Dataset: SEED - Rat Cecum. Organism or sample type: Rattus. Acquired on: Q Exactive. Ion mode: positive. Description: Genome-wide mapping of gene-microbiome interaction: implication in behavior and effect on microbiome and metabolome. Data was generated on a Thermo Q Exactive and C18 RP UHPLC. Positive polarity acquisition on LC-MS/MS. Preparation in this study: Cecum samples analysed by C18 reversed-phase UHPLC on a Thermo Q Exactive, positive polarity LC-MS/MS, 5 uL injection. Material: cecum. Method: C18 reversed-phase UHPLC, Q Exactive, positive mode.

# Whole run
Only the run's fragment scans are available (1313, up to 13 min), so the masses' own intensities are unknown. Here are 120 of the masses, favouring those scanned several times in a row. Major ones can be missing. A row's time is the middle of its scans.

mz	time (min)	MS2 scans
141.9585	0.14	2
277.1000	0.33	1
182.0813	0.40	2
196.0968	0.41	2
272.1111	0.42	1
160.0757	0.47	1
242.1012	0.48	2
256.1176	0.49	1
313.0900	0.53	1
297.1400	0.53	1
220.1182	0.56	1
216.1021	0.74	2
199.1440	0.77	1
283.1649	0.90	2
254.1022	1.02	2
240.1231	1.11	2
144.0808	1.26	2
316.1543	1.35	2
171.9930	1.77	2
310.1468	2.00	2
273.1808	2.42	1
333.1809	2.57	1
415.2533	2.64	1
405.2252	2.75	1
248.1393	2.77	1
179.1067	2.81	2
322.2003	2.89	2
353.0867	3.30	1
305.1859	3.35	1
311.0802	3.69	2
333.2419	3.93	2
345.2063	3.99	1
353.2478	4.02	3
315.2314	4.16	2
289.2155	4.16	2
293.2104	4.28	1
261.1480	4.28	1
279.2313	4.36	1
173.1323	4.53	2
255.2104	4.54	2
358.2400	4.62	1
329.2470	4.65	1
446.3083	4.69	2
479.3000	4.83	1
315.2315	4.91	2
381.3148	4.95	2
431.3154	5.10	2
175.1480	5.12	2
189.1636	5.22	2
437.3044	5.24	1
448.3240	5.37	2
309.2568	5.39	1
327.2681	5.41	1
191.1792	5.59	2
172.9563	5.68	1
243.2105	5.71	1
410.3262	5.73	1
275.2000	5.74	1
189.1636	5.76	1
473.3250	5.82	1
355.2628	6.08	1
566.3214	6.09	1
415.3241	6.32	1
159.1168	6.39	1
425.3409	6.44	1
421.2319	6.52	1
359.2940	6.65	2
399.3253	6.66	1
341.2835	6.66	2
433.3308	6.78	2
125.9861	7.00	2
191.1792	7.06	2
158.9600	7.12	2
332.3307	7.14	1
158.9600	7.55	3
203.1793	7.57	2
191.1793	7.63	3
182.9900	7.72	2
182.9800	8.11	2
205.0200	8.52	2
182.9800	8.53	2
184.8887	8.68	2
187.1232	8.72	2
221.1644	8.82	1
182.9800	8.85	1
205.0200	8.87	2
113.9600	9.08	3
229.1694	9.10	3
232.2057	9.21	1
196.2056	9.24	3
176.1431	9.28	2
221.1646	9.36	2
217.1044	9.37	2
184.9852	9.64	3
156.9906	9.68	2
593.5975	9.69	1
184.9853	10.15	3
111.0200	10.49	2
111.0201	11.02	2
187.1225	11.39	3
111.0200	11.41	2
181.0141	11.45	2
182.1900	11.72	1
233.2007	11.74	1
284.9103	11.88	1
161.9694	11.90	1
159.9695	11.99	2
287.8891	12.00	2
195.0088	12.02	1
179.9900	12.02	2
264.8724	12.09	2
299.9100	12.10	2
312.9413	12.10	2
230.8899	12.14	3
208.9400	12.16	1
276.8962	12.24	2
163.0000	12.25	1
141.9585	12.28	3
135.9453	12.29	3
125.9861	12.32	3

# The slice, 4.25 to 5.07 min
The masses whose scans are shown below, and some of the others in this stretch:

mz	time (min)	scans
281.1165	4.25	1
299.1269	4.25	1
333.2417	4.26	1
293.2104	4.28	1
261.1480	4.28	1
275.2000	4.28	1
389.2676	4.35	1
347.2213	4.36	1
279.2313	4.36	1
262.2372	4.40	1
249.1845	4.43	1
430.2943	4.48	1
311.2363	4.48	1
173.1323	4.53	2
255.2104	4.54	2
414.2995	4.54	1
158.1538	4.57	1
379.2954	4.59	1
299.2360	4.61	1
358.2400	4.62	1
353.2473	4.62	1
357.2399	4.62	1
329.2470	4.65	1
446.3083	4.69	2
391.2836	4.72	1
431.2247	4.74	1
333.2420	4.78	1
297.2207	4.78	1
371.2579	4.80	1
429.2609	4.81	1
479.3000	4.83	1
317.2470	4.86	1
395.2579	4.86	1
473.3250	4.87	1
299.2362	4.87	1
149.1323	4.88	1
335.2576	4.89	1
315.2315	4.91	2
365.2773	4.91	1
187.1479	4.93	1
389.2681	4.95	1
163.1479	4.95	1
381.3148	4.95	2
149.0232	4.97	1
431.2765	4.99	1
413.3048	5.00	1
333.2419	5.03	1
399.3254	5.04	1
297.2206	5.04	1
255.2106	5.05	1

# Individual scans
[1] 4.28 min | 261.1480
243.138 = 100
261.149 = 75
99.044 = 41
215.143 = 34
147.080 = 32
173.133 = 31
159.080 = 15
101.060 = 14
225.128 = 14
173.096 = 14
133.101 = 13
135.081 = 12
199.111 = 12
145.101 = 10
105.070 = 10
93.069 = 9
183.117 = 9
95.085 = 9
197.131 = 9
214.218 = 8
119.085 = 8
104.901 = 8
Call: Ion formula C16H21O3+; adduct and structure open.
Fragment ions:
93.069 C7H9+ (C9H12O3 lost)
95.085 C7H11+ (C9H10O3 lost)
99.044 C5H7O2+ (C11H14O lost)
101.060 C5H9O2+ (C11H12O lost)
105.070 C8H9+ (C8H12O3 lost)
119.085 C9H11+ (C7H10O3 lost)
133.101 C10H13+ (C6H8O3 lost)
135.081 C9H11O+ (C7H10O2 lost)
145.101 C11H13+ (C5H8O3 lost)
147.080 C10H11O+ (C6H10O2 lost)
159.080 C11H11O+ (C5H10O2 lost)
173.096 C12H13O+ (C4H8O2 lost)
173.133 C13H17+ (C3H4O3 lost)
183.117 C14H15+ (C2H6O3 lost)
199.111 C14H15O+ (C2H6O2 lost)
215.143 C15H19O+ (CH2O2 lost)
225.128 C16H17O+ (2 H2O lost)
243.138 C16H19O2+ (H2O lost)
261.149 C16H21O3+ (precursor)

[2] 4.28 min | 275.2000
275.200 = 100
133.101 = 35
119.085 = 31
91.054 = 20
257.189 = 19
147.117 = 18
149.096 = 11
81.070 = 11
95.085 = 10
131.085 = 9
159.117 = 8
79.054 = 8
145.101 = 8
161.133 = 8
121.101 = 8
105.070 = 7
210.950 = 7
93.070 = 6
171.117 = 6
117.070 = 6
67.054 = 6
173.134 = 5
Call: Ion formula C18H27O2+; adduct and structure open. Likely class: Fatty Acyls.
Fragment ions:
67.054 C5H7+
79.054 C6H7+ (C12H20O2 lost)
81.070 C6H9+ (C12H18O2 lost)
91.054 C7H7+ (C11H20O2 lost)
93.070 C7H9+ (C11H18O2 lost)
95.085 C7H11+ (C11H16O2 lost)
105.070 C8H9+ (C10H18O2 lost)
117.070 C9H9+ (C9H18O2 lost)
119.085 C9H11+ (C9H16O2 lost)
121.101 C9H13+ (C9H14O2 lost)
131.085 C10H11+ (C8H16O2 lost)
133.101 C10H13+ (C8H14O2 lost)
145.101 C11H13+ (C7H14O2 lost)
147.117 C11H15+ (C7H12O2 lost)
149.096 C10H13O+ (C8H14O lost)
159.117 C12H15+ (C6H12O2 lost)
161.133 C12H17+ (C6H10O2 lost)
171.117 C13H15+ (C5H12O2 lost)
257.189 C18H25O+ (H2O lost)
275.200 C18H27O2+ (precursor)

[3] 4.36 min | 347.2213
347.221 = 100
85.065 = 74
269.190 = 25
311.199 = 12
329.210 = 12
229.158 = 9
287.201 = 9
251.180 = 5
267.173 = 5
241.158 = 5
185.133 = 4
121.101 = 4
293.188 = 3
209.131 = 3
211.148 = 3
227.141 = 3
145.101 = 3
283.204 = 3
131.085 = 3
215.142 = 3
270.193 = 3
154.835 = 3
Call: Ion formula C21H31O4+; adduct and structure open.
Fragment ions:
85.065 C5H9O+
121.101 C9H13+
145.101 C11H13+
185.133 C14H17+ (C7H14O4 lost)
211.148 C16H19+ (C5H12O4 lost)
229.158 C16H21O+ (C5H10O3 lost)
241.158 C17H21O+ (C4H10O3 lost)
251.180 C19H23+
267.173 C19H23O+
269.190 C19H25O+ (C2H6O3 lost)
287.201 C19H27O2+ (C2H4O2 lost)
311.199 C21H27O2+ (2 H2O lost)
329.210 C21H29O3+ (H2O lost)
347.221 C21H31O4+ (precursor)

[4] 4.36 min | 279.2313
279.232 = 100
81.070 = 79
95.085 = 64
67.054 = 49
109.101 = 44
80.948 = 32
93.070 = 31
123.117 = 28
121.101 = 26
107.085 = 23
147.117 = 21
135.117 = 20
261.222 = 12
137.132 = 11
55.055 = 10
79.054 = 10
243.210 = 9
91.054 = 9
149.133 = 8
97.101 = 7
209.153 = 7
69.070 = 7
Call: Ion formula C18H31O2+; adduct and structure open. Likely class: Fatty Acyls.
Fragment ions:
55.055 C4H7+
67.054 C5H7+
69.070 C5H9+
79.054 C6H7+
81.070 C6H9+ (C12H22O2 lost)
91.054 C7H7+ (C11H24O2 lost)
93.070 C7H9+ (C11H22O2 lost)
95.085 C7H11+ (C11H20O2 lost)
97.101 C7H13+ (C11H18O2 lost)
107.085 C8H11+ (C10H20O2 lost)
109.101 C8H13+ (C10H18O2 lost)
121.101 C9H13+ (C9H18O2 lost)
123.117 C9H15+ (C9H16O2 lost)
135.117 C10H15+ (C8H16O2 lost)
137.132 C10H17+ (C8H14O2 lost)
147.117 C11H15+ (C7H16O2 lost)
149.133 C11H17+ (C7H14O2 lost)
209.153 C13H21O2+ (C5H10 lost)
243.210 C18H27+ (2 H2O lost)
261.222 C18H29O+ (H2O lost)
279.232 C18H31O2+ (precursor)

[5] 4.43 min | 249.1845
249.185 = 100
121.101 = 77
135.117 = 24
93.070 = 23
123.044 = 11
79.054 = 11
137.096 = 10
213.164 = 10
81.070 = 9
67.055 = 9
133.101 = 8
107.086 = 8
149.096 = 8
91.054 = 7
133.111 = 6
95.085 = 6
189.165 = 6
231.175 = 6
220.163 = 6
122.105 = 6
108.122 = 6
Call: Ion formula C16H25O2+; adduct and structure open.
Fragment ions:
67.055 C5H7+ (C11H18O2 lost)
79.054 C6H7+ (C10H18O2 lost)
81.070 C6H9+ (C10H16O2 lost)
91.054 C7H7+ (C9H18O2 lost)
93.070 C7H9+ (C9H16O2 lost)
95.085 C7H11+ (C9H14O2 lost)
107.086 C8H11+ (C8H14O2 lost)
121.101 C9H13+ (C7H12O2 lost)
123.044 C7H7O2+ (C9H18 lost)
133.101 C10H13+ (C6H12O2 lost)
135.117 C10H15+ (C6H10O2 lost)
137.096 C9H13O+ (C7H12O lost)
149.096 C10H13O+ (C6H12O lost)
213.164 C16H21+ (2 H2O lost)
249.185 C16H25O2+ (precursor)

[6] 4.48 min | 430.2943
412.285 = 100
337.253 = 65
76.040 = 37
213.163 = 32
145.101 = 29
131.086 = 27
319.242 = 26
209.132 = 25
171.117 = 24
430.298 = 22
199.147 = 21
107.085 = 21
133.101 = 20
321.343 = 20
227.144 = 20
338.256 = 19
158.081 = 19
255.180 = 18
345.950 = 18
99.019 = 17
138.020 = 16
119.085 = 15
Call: Ion formula C26H40NO4+; adduct and structure open. Likely class: Steroids and steroid derivatives.
Fragment ions:
76.040 C2H6NO2+
107.085 C8H11+
119.085 C9H11+
131.086 C10H11+
133.101 C10H13+
145.101 C11H13+
158.081 C7H12NO3+
171.117 C13H15+
199.147 C15H19+
209.132 C16H17+
213.163 C16H21+
319.242 C24H31+
337.253 C24H33O+ (C2H7NO3 lost)
412.285 C26H38NO3+ (H2O lost)
430.298 C26H40NO4+ (precursor)

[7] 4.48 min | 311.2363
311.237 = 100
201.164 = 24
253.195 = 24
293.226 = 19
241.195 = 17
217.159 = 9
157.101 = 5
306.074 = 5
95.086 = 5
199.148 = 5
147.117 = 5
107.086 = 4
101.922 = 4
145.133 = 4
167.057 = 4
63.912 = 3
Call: Ion formula C22H31O+; adduct and structure open.
Fragment ions:
95.086 C7H11+
107.086 C8H11+
147.117 C11H15+ (C11H16O lost)
157.101 C12H13+ (C10H18O lost)
199.148 C15H19+ (C7H12O lost)
201.164 C15H21+ (C7H10O lost)
217.159 C15H21O+ (C7H10 lost)
241.195 C18H25+ (C4H6O lost)
253.195 C19H25+ (C3H6O lost)
293.226 C22H29+ (H2O lost)
311.237 C22H31O+ (precursor)

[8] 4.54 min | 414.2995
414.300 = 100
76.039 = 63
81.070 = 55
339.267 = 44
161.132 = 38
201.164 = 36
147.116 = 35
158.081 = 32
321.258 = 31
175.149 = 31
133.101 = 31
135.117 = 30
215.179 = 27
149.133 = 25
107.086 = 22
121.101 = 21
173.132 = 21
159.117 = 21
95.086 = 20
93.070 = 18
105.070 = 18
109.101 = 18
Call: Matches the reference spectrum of Glycoursodeoxycholic acid. Formula C26H43NO5, ion [M+H-2H2O]+, structure CC(CCC(=O)NCC(=O)O)C1CCC2C3C(O)CC4CC(O)CCC4(C)C3CCC12C.
Fragment ions:
76.039 C2H6NO2+
81.070 C6H9+
93.070 C7H9+
95.086 C7H11+
105.070 C8H9+
107.086 C8H11+
109.101 C8H13+
121.101 C9H13+
133.101 C10H13+
135.117 C10H15+
147.116 C11H15+
149.133 C11H17+
158.081 C7H12NO3+ from *C(C)CCC(=O)NCC(=O)O
159.117 C12H15+
161.132 C12H17+
173.132 C13H17+
175.149 C13H19+
201.164 C15H21+
215.179 C16H23+ (C10H17NO3 lost)
321.258 C24H33+ (C2H7NO3 lost)
339.267 C24H35O+ (C2H5NO2 lost)
414.300 C26H40NO3+ (precursor)

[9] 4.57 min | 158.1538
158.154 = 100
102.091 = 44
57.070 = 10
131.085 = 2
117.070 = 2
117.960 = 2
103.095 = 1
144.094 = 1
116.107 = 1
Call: C9H20NO+; most likely C9H19NO as [M+H]+. No structure assigned.
Fragment ions:
57.070 C4H9+ (C5H11NO lost)
102.091 C5H12NO+ (C4H8 lost)
158.154 C9H20NO+ (precursor)

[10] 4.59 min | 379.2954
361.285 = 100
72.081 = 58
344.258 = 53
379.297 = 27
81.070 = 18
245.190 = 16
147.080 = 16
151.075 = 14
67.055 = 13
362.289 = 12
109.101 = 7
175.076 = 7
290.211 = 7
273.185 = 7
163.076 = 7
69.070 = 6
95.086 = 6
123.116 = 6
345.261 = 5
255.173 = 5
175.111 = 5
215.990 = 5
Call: C22H39N2O3+; most likely C22H38N2O3 as [M+H]+. No structure assigned.
Fragment ions:
67.055 C5H7+
69.070 C5H9+
72.081 C4H10N+
81.070 C6H9+
95.086 C7H11+
109.101 C8H13+
123.116 C9H15+
147.080 C10H11O+
151.075 C9H11O2+
163.076 C10H11O2+
175.076 C11H11O2+
175.111 C12H15O+
245.190 C17H25O+ (C5H14N2O2 lost)
290.211 C18H28NO2+ (C4H11NO lost)
344.258 C22H34NO2+ (H2O + NH3 lost)
361.285 C22H37N2O2+ (H2O lost)
379.297 C22H39N2O3+ (precursor)

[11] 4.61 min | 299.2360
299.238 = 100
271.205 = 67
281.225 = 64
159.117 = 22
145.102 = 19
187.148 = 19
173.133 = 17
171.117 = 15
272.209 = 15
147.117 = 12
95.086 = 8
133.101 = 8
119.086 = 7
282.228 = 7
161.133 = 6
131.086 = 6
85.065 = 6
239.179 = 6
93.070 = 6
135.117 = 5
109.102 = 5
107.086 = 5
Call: Ion formula C21H31O+; adduct and structure open.
Fragment ions:
85.065 C5H9O+
93.070 C7H9+
95.086 C7H11+
107.086 C8H11+ (C13H20O lost)
109.102 C8H13+ (C13H18O lost)
119.086 C9H11+ (C12H20O lost)
131.086 C10H11+ (C11H20O lost)
133.101 C10H13+ (C11H18O lost)
135.117 C10H15+ (C11H16O lost)
145.102 C11H13+ (C10H18O lost)
147.117 C11H15+ (C10H16O lost)
159.117 C12H15+ (C9H16O lost)
161.133 C12H17+ (C9H14O lost)
171.117 C13H15+ (C8H16O lost)
173.133 C13H17+ (C8H14O lost)
187.148 C14H19+ (C7H12O lost)
239.179 C18H23+ (C3H8O lost)
271.205 C19H27O+ (C2H4 lost)
281.225 C21H29+ (H2O lost)
299.238 C21H31O+ (precursor)
Possible structures (probability):
5beta-pregnan-3,20-dione, CC(=O)C1CCC2C3CCC4CC(=O)CCC4(C)C3CCC12C as [M+H-H2O]+, p=36%
CC1=CCC2=C3CCC4CC(=O)CCC4(C)C3CCC2(C)C1 as [M+H]+, p=4%
C=C=C1CCC2C3CC=C4CC(O)CCC4(C)C3CCC12C as [M+H]+, p=4%
none of these, p=56%

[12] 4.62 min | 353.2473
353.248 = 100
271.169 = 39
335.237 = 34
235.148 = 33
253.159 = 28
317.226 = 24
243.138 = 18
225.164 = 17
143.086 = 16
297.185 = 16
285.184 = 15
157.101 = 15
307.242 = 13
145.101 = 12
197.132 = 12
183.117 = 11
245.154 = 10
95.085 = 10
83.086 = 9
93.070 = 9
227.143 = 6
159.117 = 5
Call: Ion formula C24H33O2+; adduct and structure open.
Fragment ions:
83.086 C6H11+
93.070 C7H9+
95.085 C7H11+
143.086 C11H11+
145.101 C11H13+
157.101 C12H13+ (C12H20O2 lost)
159.117 C12H15+ (C12H18O2 lost)
183.117 C14H15+ (C10H18O2 lost)
197.132 C15H17+ (C9H16O2 lost)
225.164 C17H21+ (C7H12O2 lost)
227.143 C16H19O+ (C8H14O lost)
235.148 C18H19+ (C6H14O2 lost)
243.138 C16H19O2+ (C8H14 lost)
245.154 C16H21O2+ (C8H12 lost)
253.159 C18H21O+ (C6H12O lost)
271.169 C18H23O2+ (C6H10 lost)
285.184 C19H25O2+ (C5H8 lost)
297.185 C20H25O2+ (C4H8 lost)
307.242 C23H31+ (CH2O2 lost)
317.226 C24H29+ (2 H2O lost)
335.237 C24H31O+ (H2O lost)
353.248 C24H33O2+ (precursor)

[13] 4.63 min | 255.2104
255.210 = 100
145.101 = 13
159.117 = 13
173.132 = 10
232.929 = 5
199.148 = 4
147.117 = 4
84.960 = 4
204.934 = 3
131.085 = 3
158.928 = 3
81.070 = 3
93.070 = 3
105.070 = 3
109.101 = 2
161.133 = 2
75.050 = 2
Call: Ion formula C19H27+; adduct and structure open.
Fragment ions:
81.070 C6H9+ (C13H18 lost)
93.070 C7H9+ (C12H18 lost)
105.070 C8H9+ (C11H18 lost)
109.101 C8H13+ (C11H14 lost)
131.085 C10H11+ (C9H16 lost)
145.101 C11H13+ (C8H14 lost)
147.117 C11H15+ (C8H12 lost)
159.117 C12H15+ (C7H12 lost)
161.133 C12H17+ (C7H10 lost)
173.132 C13H17+ (C6H10 lost)
199.148 C15H19+ (C4H8 lost)
255.210 C19H27+ (precursor)

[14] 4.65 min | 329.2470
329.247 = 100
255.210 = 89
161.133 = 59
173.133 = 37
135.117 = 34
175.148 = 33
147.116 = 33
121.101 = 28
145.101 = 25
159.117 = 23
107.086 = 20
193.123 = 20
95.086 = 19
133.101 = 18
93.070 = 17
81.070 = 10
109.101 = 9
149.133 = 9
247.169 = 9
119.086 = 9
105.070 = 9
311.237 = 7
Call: Ion formula C22H33O2+; adduct and structure open. Likely class: Steroids and steroid derivatives.
Fragment ions:
81.070 C6H9+
93.070 C7H9+
95.086 C7H11+
105.070 C8H9+
107.086 C8H11+
109.101 C8H13+
119.086 C9H11+
121.101 C9H13+
133.101 C10H13+ (C12H20O2 lost)
135.117 C10H15+ (C12H18O2 lost)
145.101 C11H13+ (C11H20O2 lost)
147.116 C11H15+ (C11H18O2 lost)
149.133 C11H17+ (C11H16O2 lost)
159.117 C12H15+ (C10H18O2 lost)
161.133 C12H17+ (C10H16O2 lost)
173.133 C13H17+ (C9H16O2 lost)
175.148 C13H19+ (C9H14O2 lost)
193.123 C12H17O2+ (C10H16 lost)
247.169 C16H23O2+ (C6H10 lost)
255.210 C19H27+ (C3H6O2 lost)
311.237 C22H31O+ (H2O lost)
329.247 C22H33O2+ (precursor)

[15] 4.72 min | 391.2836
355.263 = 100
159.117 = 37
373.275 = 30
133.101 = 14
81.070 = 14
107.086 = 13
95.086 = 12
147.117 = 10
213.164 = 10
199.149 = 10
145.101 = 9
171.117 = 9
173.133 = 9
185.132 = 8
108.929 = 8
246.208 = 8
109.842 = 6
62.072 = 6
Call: Ion formula C24H39O4+; adduct and structure open.
Fragment ions:
81.070 C6H9+
95.086 C7H11+
107.086 C8H11+
133.101 C10H13+
145.101 C11H13+
147.117 C11H15+
159.117 C12H15+
171.117 C13H15+
185.132 C14H17+
213.164 C16H21+ (C8H18O4 lost)
355.263 C24H35O2+ (2 H2O lost)
373.275 C24H37O3+ (H2O lost)

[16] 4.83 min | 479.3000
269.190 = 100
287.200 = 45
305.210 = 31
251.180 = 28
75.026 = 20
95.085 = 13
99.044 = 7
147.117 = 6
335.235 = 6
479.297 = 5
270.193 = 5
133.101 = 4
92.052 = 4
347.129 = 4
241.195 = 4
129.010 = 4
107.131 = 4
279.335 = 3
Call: C27H43O7+; most likely C27H42O7 as [M+H]+. No structure assigned.
Fragment ions:
95.085 C7H11+
99.044 C5H7O2+
133.101 C10H13+
147.117 C11H15+
251.180 C19H23+
269.190 C19H25O+
287.200 C19H27O2+ (C8H16O5 lost)
305.210 C19H29O3+ (C8H14O4 lost)
335.235 C24H31O+
479.297 C27H43O7+ (precursor)

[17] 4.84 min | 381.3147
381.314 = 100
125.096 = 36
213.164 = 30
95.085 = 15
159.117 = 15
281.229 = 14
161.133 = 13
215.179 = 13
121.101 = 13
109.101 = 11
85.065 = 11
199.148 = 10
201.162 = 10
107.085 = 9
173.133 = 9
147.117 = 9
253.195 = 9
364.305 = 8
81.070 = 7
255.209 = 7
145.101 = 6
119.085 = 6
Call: Ion formula C27H41O+; adduct and structure open. Likely class: Steroids and steroid derivatives.
Fragment ions:
81.070 C6H9+
85.065 C5H9O+
95.085 C7H11+
107.085 C8H11+
109.101 C8H13+
119.085 C9H11+
121.101 C9H13+
125.096 C8H13O+
145.101 C11H13+
147.117 C11H15+
159.117 C12H15+
161.133 C12H17+
173.133 C13H17+
199.148 C15H19+ (C12H22O lost)
213.164 C16H21+ (C11H20O lost)
215.179 C16H23+ (C11H18O lost)
253.195 C19H25+ (C8H16O lost)
381.314 C27H41O+ (precursor)

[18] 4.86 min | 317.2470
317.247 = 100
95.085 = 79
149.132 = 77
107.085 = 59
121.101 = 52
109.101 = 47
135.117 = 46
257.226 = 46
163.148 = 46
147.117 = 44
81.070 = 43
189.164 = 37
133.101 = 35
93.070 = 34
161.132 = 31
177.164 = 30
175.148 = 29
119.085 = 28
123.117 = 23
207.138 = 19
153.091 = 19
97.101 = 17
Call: Ion formula C21H33O2+; adduct and structure open.
Fragment ions:
81.070 C6H9+
93.070 C7H9+
95.085 C7H11+
97.101 C7H13+
107.085 C8H11+
109.101 C8H13+
119.085 C9H11+ (C12H22O2 lost)
121.101 C9H13+ (C12H20O2 lost)
123.117 C9H15+ (C12H18O2 lost)
133.101 C10H13+ (C11H20O2 lost)
135.117 C10H15+ (C11H18O2 lost)
147.117 C11H15+ (C10H18O2 lost)
149.132 C11H17+ (C10H16O2 lost)
153.091 C9H13O2+ (C12H20 lost)
161.132 C12H17+ (C9H16O2 lost)
163.148 C12H19+ (C9H14O2 lost)
175.148 C13H19+ (C8H14O2 lost)
177.164 C13H21+ (C8H12O2 lost)
189.164 C14H21+ (C7H12O2 lost)
207.138 C13H19O2+ (C8H14 lost)
257.226 C19H29+ (C2H4O2 lost)
317.247 C21H33O2+ (precursor)

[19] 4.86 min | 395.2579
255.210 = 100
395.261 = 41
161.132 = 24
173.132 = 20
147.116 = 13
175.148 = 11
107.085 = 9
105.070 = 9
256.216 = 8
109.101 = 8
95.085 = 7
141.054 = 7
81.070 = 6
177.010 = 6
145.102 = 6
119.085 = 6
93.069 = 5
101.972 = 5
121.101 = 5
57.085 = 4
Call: Ion formula probably C26H35O3+. This ion alone may not settle the call.
Fragment ions:
81.070 C6H9+
93.069 C7H9+
95.085 C7H11+
105.070 C8H9+
107.085 C8H11+
109.101 C8H13+
119.085 C9H11+
121.101 C9H13+
141.054 C7H9O3+
145.102 C11H13+
147.116 C11H15+
161.132 C12H17+
173.132 C13H17+
175.148 C13H19+
255.210 C19H27+ (C7H8O3 lost)
395.261 C26H35O3+ (precursor)

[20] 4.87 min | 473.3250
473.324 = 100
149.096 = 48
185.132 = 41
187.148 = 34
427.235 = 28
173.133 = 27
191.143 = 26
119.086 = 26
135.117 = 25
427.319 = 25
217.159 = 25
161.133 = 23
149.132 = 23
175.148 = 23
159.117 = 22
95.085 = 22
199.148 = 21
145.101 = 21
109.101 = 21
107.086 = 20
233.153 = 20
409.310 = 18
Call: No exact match. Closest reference: Platanic acid, CC(=O)C1CCC2(C(=O)O)CCC3(C)C(CCC4C5(C)CCC(O)C(C)(C)C5CCC43C)C12 ([M+H]+ 459.3469), shifted by +13.9793 (+O -H2). Formula C29H44O5, [M+H]+. The formula is firmer than the structure.
Fragment ions:
95.085 C7H11+
107.086 C8H11+
109.101 C8H13+
119.086 C9H11+
135.117 C10H15+
145.101 C11H13+
149.096 C10H13O+
149.132 C11H17+
159.117 C12H15+
161.133 C12H17+
173.133 C13H17+
175.148 C13H19+
185.132 C14H17+
187.148 C14H19+
191.143 C13H19O+
217.159 C15H21O+
233.153 C15H21O2+
409.310 C28H41O2+ (CH2O2 + H2O lost)
427.319 C28H43O3+ (CH2O2 lost)
473.324 C29H45O5+ (precursor)

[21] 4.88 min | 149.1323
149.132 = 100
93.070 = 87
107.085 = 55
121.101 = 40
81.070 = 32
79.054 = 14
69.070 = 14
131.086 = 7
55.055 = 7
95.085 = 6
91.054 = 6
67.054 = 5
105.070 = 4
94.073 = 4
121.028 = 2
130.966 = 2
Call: Ion formula C11H17+; adduct and structure open.
Fragment ions:
55.055 C4H7+ (C7H10 lost)
67.054 C5H7+ (C6H10 lost)
69.070 C5H9+ (C6H8 lost)
79.054 C6H7+ (C5H10 lost)
81.070 C6H9+ (C5H8 lost)
91.054 C7H7+ (C4H10 lost)
93.070 C7H9+ (C4H8 lost)
95.085 C7H11+ (C4H6 lost)
105.070 C8H9+ (C3H8 lost)
107.085 C8H11+ (C3H6 lost)
121.101 C9H13+ (C2H4 lost)
149.132 C11H17+ (precursor)

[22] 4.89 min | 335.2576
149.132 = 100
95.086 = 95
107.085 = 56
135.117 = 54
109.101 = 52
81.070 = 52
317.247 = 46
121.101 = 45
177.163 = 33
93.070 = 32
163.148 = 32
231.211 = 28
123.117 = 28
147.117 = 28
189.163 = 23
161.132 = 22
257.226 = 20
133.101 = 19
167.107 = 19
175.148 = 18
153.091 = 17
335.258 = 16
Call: Ion formula C21H35O3+; adduct and structure open.
Fragment ions:
81.070 C6H9+
93.070 C7H9+
95.086 C7H11+
107.085 C8H11+
109.101 C8H13+
121.101 C9H13+
123.117 C9H15+
133.101 C10H13+
135.117 C10H15+
147.117 C11H15+ (C10H20O3 lost)
149.132 C11H17+ (C10H18O3 lost)
153.091 C9H13O2+ (C12H22O lost)
161.132 C12H17+ (C9H18O3 lost)
163.148 C12H19+ (C9H16O3 lost)
167.107 C10H15O2+ (C11H20O lost)
175.148 C13H19+ (C8H16O3 lost)
177.163 C13H21+ (C8H14O3 lost)
189.163 C14H21+ (C7H14O3 lost)
231.211 C17H27+ (C4H8O3 lost)
257.226 C19H29+ (C2H6O3 lost)
317.247 C21H33O2+ (H2O lost)
335.258 C21H35O3+ (precursor)

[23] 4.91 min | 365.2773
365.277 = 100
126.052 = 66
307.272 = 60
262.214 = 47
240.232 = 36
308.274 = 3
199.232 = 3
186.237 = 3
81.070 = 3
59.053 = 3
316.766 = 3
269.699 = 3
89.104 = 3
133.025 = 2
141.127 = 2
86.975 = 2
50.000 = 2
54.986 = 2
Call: Lauramidopropyl betaine, CCCCCCCCCCCC(=O)NCCC[N+](C)(C)CC(=O)[O-] or a close isomer (C19H38N2O3, [M+Na]+).
Fragment ions:
126.052 C4H9NNaO2+
240.232 C15H30NO+ (C4H8NNaO2 lost)
262.214 C15H29NNaO+ (C4H9NO2 lost)
307.272 C17H36N2NaO+ (C2H2O2 lost)
365.277 C19H38N2NaO3+ (precursor)

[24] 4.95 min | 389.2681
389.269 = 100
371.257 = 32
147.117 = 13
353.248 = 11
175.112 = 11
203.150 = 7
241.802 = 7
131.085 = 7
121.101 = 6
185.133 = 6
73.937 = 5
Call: Ion formula C24H37O4+; adduct and structure open.
Fragment ions:
121.101 C9H13+
131.085 C10H11+
147.117 C11H15+
175.112 C12H15O+
353.248 C24H33O2+ (2 H2O lost)
371.257 C24H35O3+ (H2O lost)
389.269 C24H37O4+ (precursor)
Possible structures for C24H36O4 [M+H]+ (probability):
CCCCCC(O)c1ccc(C2CCC(=O)C2CCCCCCC(=O)O)cc1, p=18%
CC(CCC(=O)O)C1CCC2C3CCC4CC(=O)C(=O)CC4(C)C3CCC12C, p=5%
CCCCCC(O)c1cccc(C2CCC(=O)C2CCCCCCC(=O)O)c1, p=3%
none of these, p=74%

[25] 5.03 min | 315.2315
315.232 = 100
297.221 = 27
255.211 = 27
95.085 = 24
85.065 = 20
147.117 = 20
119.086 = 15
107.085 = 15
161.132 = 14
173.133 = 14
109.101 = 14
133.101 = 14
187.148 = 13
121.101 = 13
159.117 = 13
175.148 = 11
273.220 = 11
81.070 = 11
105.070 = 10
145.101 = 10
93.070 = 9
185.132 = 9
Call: Ion formula C21H31O2+; adduct and structure open.
Fragment ions:
81.070 C6H9+
85.065 C5H9O+
93.070 C7H9+
95.085 C7H11+
105.070 C8H9+
107.085 C8H11+
109.101 C8H13+
119.086 C9H11+ (C12H20O2 lost)
121.101 C9H13+ (C12H18O2 lost)
133.101 C10H13+ (C11H18O2 lost)
145.101 C11H13+ (C10H18O2 lost)
147.117 C11H15+ (C10H16O2 lost)
159.117 C12H15+ (C9H16O2 lost)
161.132 C12H17+ (C9H14O2 lost)
173.133 C13H17+ (C8H14O2 lost)
175.148 C13H19+ (C8H12O2 lost)
185.132 C14H17+ (C7H14O2 lost)
187.148 C14H19+ (C7H12O2 lost)
255.211 C19H27+ (C2H4O2 lost)
273.220 C19H29O+ (C2H2O lost)
297.221 C21H29O+ (H2O lost)
315.232 C21H31O2+ (precursor)

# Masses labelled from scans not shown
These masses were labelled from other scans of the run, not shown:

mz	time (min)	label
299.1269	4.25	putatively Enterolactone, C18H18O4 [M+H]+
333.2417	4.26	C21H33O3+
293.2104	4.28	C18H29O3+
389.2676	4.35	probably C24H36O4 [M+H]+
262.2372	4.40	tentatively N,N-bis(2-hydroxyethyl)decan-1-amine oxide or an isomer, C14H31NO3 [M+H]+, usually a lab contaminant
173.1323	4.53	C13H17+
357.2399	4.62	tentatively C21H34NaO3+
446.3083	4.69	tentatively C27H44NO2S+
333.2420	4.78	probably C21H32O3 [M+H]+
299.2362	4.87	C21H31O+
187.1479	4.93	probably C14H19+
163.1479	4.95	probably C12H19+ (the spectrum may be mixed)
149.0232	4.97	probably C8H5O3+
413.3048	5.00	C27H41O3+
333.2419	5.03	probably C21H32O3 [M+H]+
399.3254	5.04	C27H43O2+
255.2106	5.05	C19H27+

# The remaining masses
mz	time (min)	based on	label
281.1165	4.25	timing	probably [M+H-H2O]+ of the molecule that gives 299.1269 (putatively Enterolactone)
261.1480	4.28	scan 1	C16H21O3+
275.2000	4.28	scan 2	C18H27O2+
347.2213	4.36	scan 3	C21H31O4+
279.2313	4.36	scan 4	C18H31O2+
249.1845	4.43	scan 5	C16H25O2+
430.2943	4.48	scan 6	C26H40NO4+
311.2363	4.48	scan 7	C22H31O+
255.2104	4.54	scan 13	C19H27+
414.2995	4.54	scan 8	putatively Glycoursodeoxycholic acid, C26H43NO5 [M+H-2H2O]+
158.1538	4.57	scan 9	probably C9H19NO [M+H]+
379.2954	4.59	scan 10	probably C22H38N2O3 [M+H]+
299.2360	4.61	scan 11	C21H31O+
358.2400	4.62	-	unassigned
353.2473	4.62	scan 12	C24H33O2+
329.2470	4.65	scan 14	C22H33O2+
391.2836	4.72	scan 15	C24H39O4+
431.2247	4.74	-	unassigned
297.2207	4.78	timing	probably [M+H-2H2O]+ of the molecule that gives 333.2420 (C21H32O3)
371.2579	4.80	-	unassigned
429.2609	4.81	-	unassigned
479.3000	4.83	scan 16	probably C27H42O7 [M+H]+
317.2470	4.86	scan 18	C21H33O2+
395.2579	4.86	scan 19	tentatively C26H35O3+
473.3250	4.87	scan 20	probably C29H44O5 [M+H]+
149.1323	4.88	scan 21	C11H17+
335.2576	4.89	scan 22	C21H35O3+
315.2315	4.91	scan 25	C21H31O2+
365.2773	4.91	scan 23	Lauramidopropyl betaine or an isomer, C19H38N2O3 [M+Na]+, usually a lab contaminant
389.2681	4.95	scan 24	C24H37O4+
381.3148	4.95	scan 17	C27H41O+
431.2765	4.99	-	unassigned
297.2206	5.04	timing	probably [M+H-2H2O]+ of the molecule that gives 333.2419 (C21H32O3)

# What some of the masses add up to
- At 4.25 min, 2 masses probably come from one molecule, putatively Enterolactone (C18H18O4): 299.1269 [M+H]+ and 281.1165 [M+H-H2O]+.
- At 4.78 min, 2 masses probably come from one molecule, C21H32O3: 333.2420 [M+H]+ and 297.2207 [M+H-2H2O]+.
- At 5.03 min, 2 masses probably come from one molecule, C21H32O3: 333.2419 [M+H]+ and 297.2206 [M+H-2H2O]+.